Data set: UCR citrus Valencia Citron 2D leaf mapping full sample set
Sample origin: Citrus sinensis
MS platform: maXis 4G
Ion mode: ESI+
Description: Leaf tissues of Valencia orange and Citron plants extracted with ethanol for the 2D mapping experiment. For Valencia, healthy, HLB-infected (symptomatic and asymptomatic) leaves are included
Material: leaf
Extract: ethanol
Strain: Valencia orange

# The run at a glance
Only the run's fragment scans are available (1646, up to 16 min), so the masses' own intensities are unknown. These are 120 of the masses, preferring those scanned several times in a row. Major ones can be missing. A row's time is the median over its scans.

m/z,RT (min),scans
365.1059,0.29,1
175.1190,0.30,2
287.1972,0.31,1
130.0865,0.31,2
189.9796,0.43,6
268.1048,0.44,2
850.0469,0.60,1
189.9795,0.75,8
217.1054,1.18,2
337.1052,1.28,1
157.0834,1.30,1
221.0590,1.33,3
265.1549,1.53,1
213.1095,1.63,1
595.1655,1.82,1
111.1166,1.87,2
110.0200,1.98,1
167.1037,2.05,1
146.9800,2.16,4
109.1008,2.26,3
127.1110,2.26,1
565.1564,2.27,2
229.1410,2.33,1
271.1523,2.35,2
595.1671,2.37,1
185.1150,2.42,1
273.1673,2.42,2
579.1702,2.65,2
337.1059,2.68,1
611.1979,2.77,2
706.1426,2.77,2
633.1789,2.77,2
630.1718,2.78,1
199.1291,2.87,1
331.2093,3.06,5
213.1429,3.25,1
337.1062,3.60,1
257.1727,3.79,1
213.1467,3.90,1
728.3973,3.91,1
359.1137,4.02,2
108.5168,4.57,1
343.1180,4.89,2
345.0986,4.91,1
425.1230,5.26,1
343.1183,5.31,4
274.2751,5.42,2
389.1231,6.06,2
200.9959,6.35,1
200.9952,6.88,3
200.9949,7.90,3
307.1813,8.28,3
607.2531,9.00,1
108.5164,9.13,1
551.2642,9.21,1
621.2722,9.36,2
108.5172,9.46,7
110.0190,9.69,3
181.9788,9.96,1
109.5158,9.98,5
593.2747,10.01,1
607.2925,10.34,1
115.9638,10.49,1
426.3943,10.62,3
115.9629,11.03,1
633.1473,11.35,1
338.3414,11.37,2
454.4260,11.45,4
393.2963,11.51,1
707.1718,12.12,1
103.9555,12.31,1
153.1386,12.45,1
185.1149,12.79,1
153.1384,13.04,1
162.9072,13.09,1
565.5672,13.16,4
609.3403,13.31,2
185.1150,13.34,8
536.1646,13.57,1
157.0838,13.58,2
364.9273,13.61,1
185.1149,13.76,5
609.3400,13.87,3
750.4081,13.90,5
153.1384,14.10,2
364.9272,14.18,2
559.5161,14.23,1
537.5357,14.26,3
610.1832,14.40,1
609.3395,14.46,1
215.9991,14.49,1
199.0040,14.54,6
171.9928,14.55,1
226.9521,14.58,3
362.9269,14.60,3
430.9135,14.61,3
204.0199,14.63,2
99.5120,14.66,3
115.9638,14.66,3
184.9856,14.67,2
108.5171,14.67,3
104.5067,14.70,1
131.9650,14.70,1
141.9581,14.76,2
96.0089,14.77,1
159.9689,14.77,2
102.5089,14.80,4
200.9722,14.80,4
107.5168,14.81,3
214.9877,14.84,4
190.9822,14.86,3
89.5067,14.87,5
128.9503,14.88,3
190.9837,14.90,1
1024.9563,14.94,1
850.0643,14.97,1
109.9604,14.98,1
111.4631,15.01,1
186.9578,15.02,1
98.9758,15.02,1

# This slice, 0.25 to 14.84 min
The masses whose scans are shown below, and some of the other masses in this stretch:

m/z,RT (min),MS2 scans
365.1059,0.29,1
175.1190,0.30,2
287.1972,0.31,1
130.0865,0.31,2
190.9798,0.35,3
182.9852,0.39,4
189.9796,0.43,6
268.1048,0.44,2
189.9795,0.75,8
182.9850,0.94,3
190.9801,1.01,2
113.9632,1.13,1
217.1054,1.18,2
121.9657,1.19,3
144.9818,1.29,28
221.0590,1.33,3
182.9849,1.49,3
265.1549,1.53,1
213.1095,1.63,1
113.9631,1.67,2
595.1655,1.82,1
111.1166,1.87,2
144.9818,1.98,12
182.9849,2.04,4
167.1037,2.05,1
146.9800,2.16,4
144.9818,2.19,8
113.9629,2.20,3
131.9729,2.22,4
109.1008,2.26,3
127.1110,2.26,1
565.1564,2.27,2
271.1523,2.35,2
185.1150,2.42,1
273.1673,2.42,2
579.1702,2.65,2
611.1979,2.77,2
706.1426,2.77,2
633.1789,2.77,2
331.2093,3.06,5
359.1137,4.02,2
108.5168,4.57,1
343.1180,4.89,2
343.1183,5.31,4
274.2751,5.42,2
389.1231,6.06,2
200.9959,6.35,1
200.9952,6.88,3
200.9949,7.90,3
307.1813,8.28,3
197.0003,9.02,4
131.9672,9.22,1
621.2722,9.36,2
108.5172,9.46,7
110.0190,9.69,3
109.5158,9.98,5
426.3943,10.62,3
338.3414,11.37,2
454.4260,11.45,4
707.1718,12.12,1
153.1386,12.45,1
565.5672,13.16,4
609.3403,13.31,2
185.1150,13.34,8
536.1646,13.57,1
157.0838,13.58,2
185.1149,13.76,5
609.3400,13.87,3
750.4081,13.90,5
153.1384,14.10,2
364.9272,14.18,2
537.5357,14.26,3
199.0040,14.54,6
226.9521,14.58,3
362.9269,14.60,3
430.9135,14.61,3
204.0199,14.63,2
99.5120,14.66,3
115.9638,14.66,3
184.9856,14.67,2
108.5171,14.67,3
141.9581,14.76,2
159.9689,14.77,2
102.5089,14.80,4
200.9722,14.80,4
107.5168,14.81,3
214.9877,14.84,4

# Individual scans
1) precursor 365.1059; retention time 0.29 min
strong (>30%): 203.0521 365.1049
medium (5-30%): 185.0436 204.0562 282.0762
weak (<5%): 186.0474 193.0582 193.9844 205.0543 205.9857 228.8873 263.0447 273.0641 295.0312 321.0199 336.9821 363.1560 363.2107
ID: C12H22NaO11+; most likely C12H22O11 as [M+Na]+. No structure assigned. Confidence 0.70.
Peak formulas, by exact mass: m/z 365.1049 precursor; m/z 203.0521 C6H12NaO6+; m/z 185.0436 C8H9O5+

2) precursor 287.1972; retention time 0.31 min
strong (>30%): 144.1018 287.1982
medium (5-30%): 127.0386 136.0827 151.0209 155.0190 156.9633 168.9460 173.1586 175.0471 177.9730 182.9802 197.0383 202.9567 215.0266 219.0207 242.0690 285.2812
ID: Ion formula probably C14H27N2O4+. A better scan would help confirm this.

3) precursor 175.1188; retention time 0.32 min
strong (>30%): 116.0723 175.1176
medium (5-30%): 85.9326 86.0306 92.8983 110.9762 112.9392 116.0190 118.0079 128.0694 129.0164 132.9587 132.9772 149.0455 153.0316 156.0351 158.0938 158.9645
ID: Ion formula probably C6H15N4O2+. Some main peaks are unassigned, so the spectrum may be mixed.

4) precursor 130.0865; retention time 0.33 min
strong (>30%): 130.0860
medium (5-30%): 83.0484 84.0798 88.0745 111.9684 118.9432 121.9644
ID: C6H12NO2+; most likely C6H11NO2 as [M+H]+. No structure assigned.

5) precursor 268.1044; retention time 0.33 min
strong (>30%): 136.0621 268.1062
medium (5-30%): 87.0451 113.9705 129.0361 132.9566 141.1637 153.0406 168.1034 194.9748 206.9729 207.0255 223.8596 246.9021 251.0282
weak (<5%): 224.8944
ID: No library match. No confident formula. Losses from the precursor: C5H8O4 to 136.0621.

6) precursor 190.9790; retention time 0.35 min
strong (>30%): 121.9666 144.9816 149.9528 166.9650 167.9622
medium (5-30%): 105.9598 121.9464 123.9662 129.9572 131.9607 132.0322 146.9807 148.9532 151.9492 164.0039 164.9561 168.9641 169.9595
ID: Reads as inorganic or metal-containing ion. Confidence 0.80.

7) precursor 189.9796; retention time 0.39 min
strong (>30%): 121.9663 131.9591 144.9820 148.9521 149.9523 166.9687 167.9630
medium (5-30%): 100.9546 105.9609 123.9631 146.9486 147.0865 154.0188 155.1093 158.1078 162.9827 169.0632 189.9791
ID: Reads as inorganic or metal-containing ion. Confidence 0.80.

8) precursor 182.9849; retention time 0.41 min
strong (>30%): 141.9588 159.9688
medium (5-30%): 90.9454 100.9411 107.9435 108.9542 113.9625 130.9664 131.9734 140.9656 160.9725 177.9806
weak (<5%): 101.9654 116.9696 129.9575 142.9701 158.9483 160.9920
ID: Reads as inorganic or metal-containing ion. Confidence 0.80.

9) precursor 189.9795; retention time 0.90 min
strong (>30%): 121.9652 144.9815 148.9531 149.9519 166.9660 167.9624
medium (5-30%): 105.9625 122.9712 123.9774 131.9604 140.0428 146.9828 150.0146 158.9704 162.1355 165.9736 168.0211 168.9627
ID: Reads as inorganic or metal-containing ion. Confidence 0.80.

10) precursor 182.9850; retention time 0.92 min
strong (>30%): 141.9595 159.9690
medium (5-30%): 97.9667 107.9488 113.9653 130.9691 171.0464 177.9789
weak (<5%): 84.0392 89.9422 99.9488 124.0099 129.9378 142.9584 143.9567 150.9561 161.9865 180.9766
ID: Reads as inorganic or metal-containing ion. Confidence 0.80.

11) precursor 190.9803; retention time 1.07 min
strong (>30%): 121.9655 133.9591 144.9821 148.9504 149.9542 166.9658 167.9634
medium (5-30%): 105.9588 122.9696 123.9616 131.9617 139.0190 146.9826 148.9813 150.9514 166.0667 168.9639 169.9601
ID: Reads as inorganic or metal-containing ion. Confidence 0.80.

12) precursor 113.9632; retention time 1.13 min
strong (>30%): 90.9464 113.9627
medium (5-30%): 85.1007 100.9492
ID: Probably not a sample metabolite as such: iron adduct ion, FeC2H4NO+. A better scan would help confirm this. Confidence 0.94.

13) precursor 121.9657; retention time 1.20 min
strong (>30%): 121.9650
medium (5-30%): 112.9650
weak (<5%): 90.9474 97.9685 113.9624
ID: Reads as inorganic or metal-containing ion. A better scan would help confirm this. Confidence 0.75.

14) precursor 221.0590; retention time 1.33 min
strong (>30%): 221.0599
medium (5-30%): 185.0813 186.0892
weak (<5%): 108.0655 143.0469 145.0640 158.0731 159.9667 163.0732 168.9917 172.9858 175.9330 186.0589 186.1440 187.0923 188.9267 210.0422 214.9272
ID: C10H10ClN4+; most likely C10H9ClN4 as [M+H]+. No structure assigned. A better scan would help confirm this. Confidence 0.91.
Chance of each structure for C10H9ClN4 [M+H]+: 26% 4-N-(6-chloropyridazin-3-yl)benzene-1,4-diamine, Nc1ccc(Nc2ccc(Cl)nn2)cc1; 4% 4-N-(5-chloropyrimidin-2-yl)benzene-1,4-diamine, Nc1ccc(Nc2ncc(Cl)cn2)cc1; 3% Nc1ccc(Nc2nccc(Cl)n2)cc1 (in silico); 67% not listed
Peak formulas, by exact mass: m/z 221.0599 precursor; m/z 185.0813 C10H9N4+ (loss of HCl)

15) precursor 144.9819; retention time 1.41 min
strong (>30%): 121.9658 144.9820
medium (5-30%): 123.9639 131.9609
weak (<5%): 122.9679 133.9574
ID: Reads as inorganic or metal-containing ion. Confidence 0.80.

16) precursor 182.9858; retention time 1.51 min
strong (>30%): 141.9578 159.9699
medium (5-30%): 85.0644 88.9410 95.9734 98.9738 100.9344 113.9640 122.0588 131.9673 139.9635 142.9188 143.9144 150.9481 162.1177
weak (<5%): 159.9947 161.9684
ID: Reads as inorganic or metal-containing ion. Confidence 0.80.

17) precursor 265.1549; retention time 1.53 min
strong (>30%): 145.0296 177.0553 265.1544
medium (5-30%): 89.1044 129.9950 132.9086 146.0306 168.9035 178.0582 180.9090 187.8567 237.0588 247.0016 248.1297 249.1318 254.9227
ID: Composition C14H21N2O3+; not identified further. A better scan would help confirm this.

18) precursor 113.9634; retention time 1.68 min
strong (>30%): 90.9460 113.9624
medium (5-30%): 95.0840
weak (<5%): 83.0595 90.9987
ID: Probably not a sample metabolite as such: iron adduct ion, FeC2H4NO+. A better scan would help confirm this. Confidence 0.94.

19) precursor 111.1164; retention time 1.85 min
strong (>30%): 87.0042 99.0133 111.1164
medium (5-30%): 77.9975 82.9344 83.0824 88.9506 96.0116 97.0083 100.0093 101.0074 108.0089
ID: Ion formula probably C8H15+. A better scan would help confirm this. Some main peaks are unassigned, so the spectrum may be mixed.

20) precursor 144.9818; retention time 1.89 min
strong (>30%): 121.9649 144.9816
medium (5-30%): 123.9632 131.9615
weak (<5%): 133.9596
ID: Reads as inorganic or metal-containing ion. Confidence 0.80.

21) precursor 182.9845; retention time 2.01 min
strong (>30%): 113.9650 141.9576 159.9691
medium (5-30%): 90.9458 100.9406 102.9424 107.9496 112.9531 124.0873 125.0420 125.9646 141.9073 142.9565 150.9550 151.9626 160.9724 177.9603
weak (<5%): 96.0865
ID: Reads as inorganic or metal-containing ion. Confidence 0.80.

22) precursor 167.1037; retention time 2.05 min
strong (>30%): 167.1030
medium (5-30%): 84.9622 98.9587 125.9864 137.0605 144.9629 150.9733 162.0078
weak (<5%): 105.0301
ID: Ion formula probably C8H16NaO2+. A better scan would help confirm this.

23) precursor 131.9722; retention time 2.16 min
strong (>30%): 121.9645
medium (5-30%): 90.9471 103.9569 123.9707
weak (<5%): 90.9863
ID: Reads as inorganic or metal-containing ion. A better scan would help confirm this. Confidence 0.61.

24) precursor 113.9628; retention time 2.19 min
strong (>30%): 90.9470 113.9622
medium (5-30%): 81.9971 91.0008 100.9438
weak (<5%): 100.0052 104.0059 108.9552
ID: Reads as inorganic or metal-containing ion. A better scan would help confirm this. Confidence 0.58.

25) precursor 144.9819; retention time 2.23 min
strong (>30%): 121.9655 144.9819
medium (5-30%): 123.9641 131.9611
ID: Reads as inorganic or metal-containing ion. Confidence 0.80.

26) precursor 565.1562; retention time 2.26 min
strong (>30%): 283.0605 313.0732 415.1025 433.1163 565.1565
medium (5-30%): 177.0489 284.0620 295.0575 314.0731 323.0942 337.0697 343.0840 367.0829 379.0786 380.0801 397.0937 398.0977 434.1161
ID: C26H29O14+; most likely C26H28O14 as [M+H]+. No structure assigned. Confidence 0.95.
Chance of each structure for C26H28O14 [M+H]+: 10% Isovitexin 2''-O-arabinoside, O=c1cc(-c2ccc(O)cc2)oc2cc(O)c(C3OC(CO)C(O)C(O)C3OC3OCC(O)C(O)C3O)c(O)c12; 6% O=c1cc(-c2ccc(O)cc2)oc2c(C3OC(CO)C(O)C(O)C3OC3OCC(O)C(O)C3O)c(O)cc(O)c12; 4% O=c1cc(-c2ccc(O)cc2)oc2c(C3OC(CO)C(O)C(O)C3OC3OC(CO)C(O)C3O)c(O)cc(O)c12; 80% not listed
Peak formulas, by exact mass: m/z 565.1565 precursor; m/z 415.1025 C21H19O9+; m/z 343.0840 C11H19O12+; m/z 337.0697 C19H13O6+; m/z 323.0942 C12H19O10+; m/z 313.0732 C10H17O11+; m/z 295.0575 C17H11O5+; m/z 283.0605 C16H11O5+

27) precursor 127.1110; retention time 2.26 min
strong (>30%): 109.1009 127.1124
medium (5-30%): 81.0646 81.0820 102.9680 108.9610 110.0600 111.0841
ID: Composition C8H15O+; not identified further. A better scan would help confirm this. Confidence 0.92.
Peak formulas, by exact mass: m/z 127.1124 precursor; m/z 109.1009 C8H13+ (loss of H2O)

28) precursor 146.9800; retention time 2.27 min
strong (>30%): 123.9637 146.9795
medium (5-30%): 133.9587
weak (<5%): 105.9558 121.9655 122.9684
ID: Reads as inorganic or metal-containing ion. Confidence 0.80.

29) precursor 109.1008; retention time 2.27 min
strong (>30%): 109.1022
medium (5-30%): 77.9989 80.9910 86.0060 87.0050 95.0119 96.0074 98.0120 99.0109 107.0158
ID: Ion formula probably C8H13+. A better scan would help confirm this. Some main peaks are unassigned, so the spectrum may be mixed.

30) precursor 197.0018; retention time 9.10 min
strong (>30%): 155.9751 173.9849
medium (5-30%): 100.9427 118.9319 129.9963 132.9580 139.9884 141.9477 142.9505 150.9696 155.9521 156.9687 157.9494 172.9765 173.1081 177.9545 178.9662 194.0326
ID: Reads as inorganic or metal-containing ion. Confidence 0.80.

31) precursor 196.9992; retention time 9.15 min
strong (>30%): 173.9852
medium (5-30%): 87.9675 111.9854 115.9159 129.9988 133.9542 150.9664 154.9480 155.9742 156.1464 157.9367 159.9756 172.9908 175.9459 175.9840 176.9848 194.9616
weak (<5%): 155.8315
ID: Reads as inorganic or metal-containing ion. A better scan would help confirm this. Confidence 0.75.

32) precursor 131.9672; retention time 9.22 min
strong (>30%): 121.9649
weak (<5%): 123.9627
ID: Reads as inorganic or metal-containing ion. Confidence 0.80.

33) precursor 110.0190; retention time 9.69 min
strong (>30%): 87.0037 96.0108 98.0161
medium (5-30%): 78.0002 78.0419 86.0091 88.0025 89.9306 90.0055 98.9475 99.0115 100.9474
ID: Reads as inorganic or metal-containing ion. Confidence 0.81.

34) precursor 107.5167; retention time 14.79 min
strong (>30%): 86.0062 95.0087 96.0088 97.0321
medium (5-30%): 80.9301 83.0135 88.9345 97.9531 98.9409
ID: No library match. No confident formula.

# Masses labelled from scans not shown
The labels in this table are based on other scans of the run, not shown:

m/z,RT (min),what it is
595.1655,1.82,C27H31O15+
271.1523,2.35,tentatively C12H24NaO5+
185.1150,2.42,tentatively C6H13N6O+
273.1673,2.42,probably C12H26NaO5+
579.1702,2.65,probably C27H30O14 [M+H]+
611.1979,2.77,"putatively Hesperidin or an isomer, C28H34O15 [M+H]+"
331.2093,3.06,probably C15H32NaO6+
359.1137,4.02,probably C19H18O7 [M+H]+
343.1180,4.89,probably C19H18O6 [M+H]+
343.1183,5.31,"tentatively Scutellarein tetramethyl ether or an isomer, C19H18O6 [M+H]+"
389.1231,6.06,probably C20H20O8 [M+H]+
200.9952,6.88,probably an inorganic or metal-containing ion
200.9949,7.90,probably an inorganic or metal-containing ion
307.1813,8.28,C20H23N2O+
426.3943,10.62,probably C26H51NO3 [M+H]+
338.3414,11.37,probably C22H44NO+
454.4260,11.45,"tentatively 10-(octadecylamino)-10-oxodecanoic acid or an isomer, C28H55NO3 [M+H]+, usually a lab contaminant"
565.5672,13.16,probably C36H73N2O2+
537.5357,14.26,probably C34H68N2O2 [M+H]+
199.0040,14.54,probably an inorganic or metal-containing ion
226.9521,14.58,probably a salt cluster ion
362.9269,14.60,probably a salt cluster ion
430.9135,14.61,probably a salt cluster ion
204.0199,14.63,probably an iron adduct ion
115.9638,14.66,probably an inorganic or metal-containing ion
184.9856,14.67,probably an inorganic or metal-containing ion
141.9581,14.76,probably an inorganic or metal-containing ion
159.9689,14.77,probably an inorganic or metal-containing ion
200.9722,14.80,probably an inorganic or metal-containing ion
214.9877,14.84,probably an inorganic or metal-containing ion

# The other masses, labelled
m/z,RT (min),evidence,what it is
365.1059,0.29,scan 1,probably C12H22O11 [M+Na]+
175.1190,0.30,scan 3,tentatively C6H15N4O2+ (the spectrum may be mixed)
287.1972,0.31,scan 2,tentatively C14H27N2O4+
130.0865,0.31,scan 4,probably C6H11NO2 [M+H]+
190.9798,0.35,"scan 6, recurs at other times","probably an inorganic or metal-containing ion (perhaps background, or a peak's tail)"
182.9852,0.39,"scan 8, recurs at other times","probably an inorganic or metal-containing ion (perhaps background, or a peak's tail)"
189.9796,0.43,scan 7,probably an inorganic or metal-containing ion
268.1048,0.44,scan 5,no label
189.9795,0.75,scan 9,probably an inorganic or metal-containing ion
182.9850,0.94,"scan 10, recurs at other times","probably an inorganic or metal-containing ion (perhaps background, or a peak's tail)"
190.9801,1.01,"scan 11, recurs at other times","probably an inorganic or metal-containing ion (perhaps background, or a peak's tail)"
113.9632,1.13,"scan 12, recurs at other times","probably an iron adduct ion (perhaps background, or a peak's tail)"
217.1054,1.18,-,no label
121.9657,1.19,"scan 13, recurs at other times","probably an inorganic or metal-containing ion (perhaps background, or a peak's tail)"
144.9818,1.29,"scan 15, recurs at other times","probably an inorganic or metal-containing ion (perhaps background, or a peak's tail)"
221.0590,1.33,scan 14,probably C10H9ClN4 [M+H]+
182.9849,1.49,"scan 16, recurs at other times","probably an inorganic or metal-containing ion (perhaps background, or a peak's tail)"
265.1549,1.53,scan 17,probably C14H21N2O3+
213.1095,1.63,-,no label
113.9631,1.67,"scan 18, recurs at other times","probably an iron adduct ion (perhaps background, or a peak's tail)"
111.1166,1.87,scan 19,tentatively C8H15+ (the spectrum may be mixed)
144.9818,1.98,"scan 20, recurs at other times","probably an inorganic or metal-containing ion (perhaps background, or a peak's tail)"
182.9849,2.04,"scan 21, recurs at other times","probably an inorganic or metal-containing ion (perhaps background, or a peak's tail)"
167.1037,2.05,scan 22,tentatively C8H16NaO2+
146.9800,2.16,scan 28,probably an inorganic or metal-containing ion
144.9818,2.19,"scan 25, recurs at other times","probably an inorganic or metal-containing ion (perhaps background, or a peak's tail)"
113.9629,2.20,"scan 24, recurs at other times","probably an inorganic or metal-containing ion (perhaps background, or a peak's tail)"
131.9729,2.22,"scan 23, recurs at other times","probably an inorganic or metal-containing ion (perhaps background, or a peak's tail)"
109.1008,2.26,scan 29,tentatively C8H13+ (the spectrum may be mixed)
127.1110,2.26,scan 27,probably C8H15O+
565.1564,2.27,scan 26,probably C26H28O14 [M+H]+
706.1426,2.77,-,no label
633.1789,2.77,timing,probably [M+Na]+ of the molecule that gives 611.1979 (putatively Hesperidin or an isomer)
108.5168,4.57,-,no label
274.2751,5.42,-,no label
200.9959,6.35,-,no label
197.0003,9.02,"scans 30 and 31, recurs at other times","probably an inorganic or metal-containing ion (perhaps background, or a peak's tail)"
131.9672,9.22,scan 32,probably an inorganic or metal-containing ion
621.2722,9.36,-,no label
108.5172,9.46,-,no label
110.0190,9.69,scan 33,probably an inorganic or metal-containing ion
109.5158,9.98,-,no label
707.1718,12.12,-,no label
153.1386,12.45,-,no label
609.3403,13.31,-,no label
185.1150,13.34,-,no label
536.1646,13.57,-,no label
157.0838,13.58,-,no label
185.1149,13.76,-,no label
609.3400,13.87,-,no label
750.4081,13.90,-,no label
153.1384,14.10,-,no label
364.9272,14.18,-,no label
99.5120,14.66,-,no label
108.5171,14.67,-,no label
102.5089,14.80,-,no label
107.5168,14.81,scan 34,no label

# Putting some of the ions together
- At 2.77 min, 2 masses probably come from one molecule, putatively Hesperidin or an isomer (C28H34O15): 611.1979 [M+H]+ and 633.1789 [M+Na]+.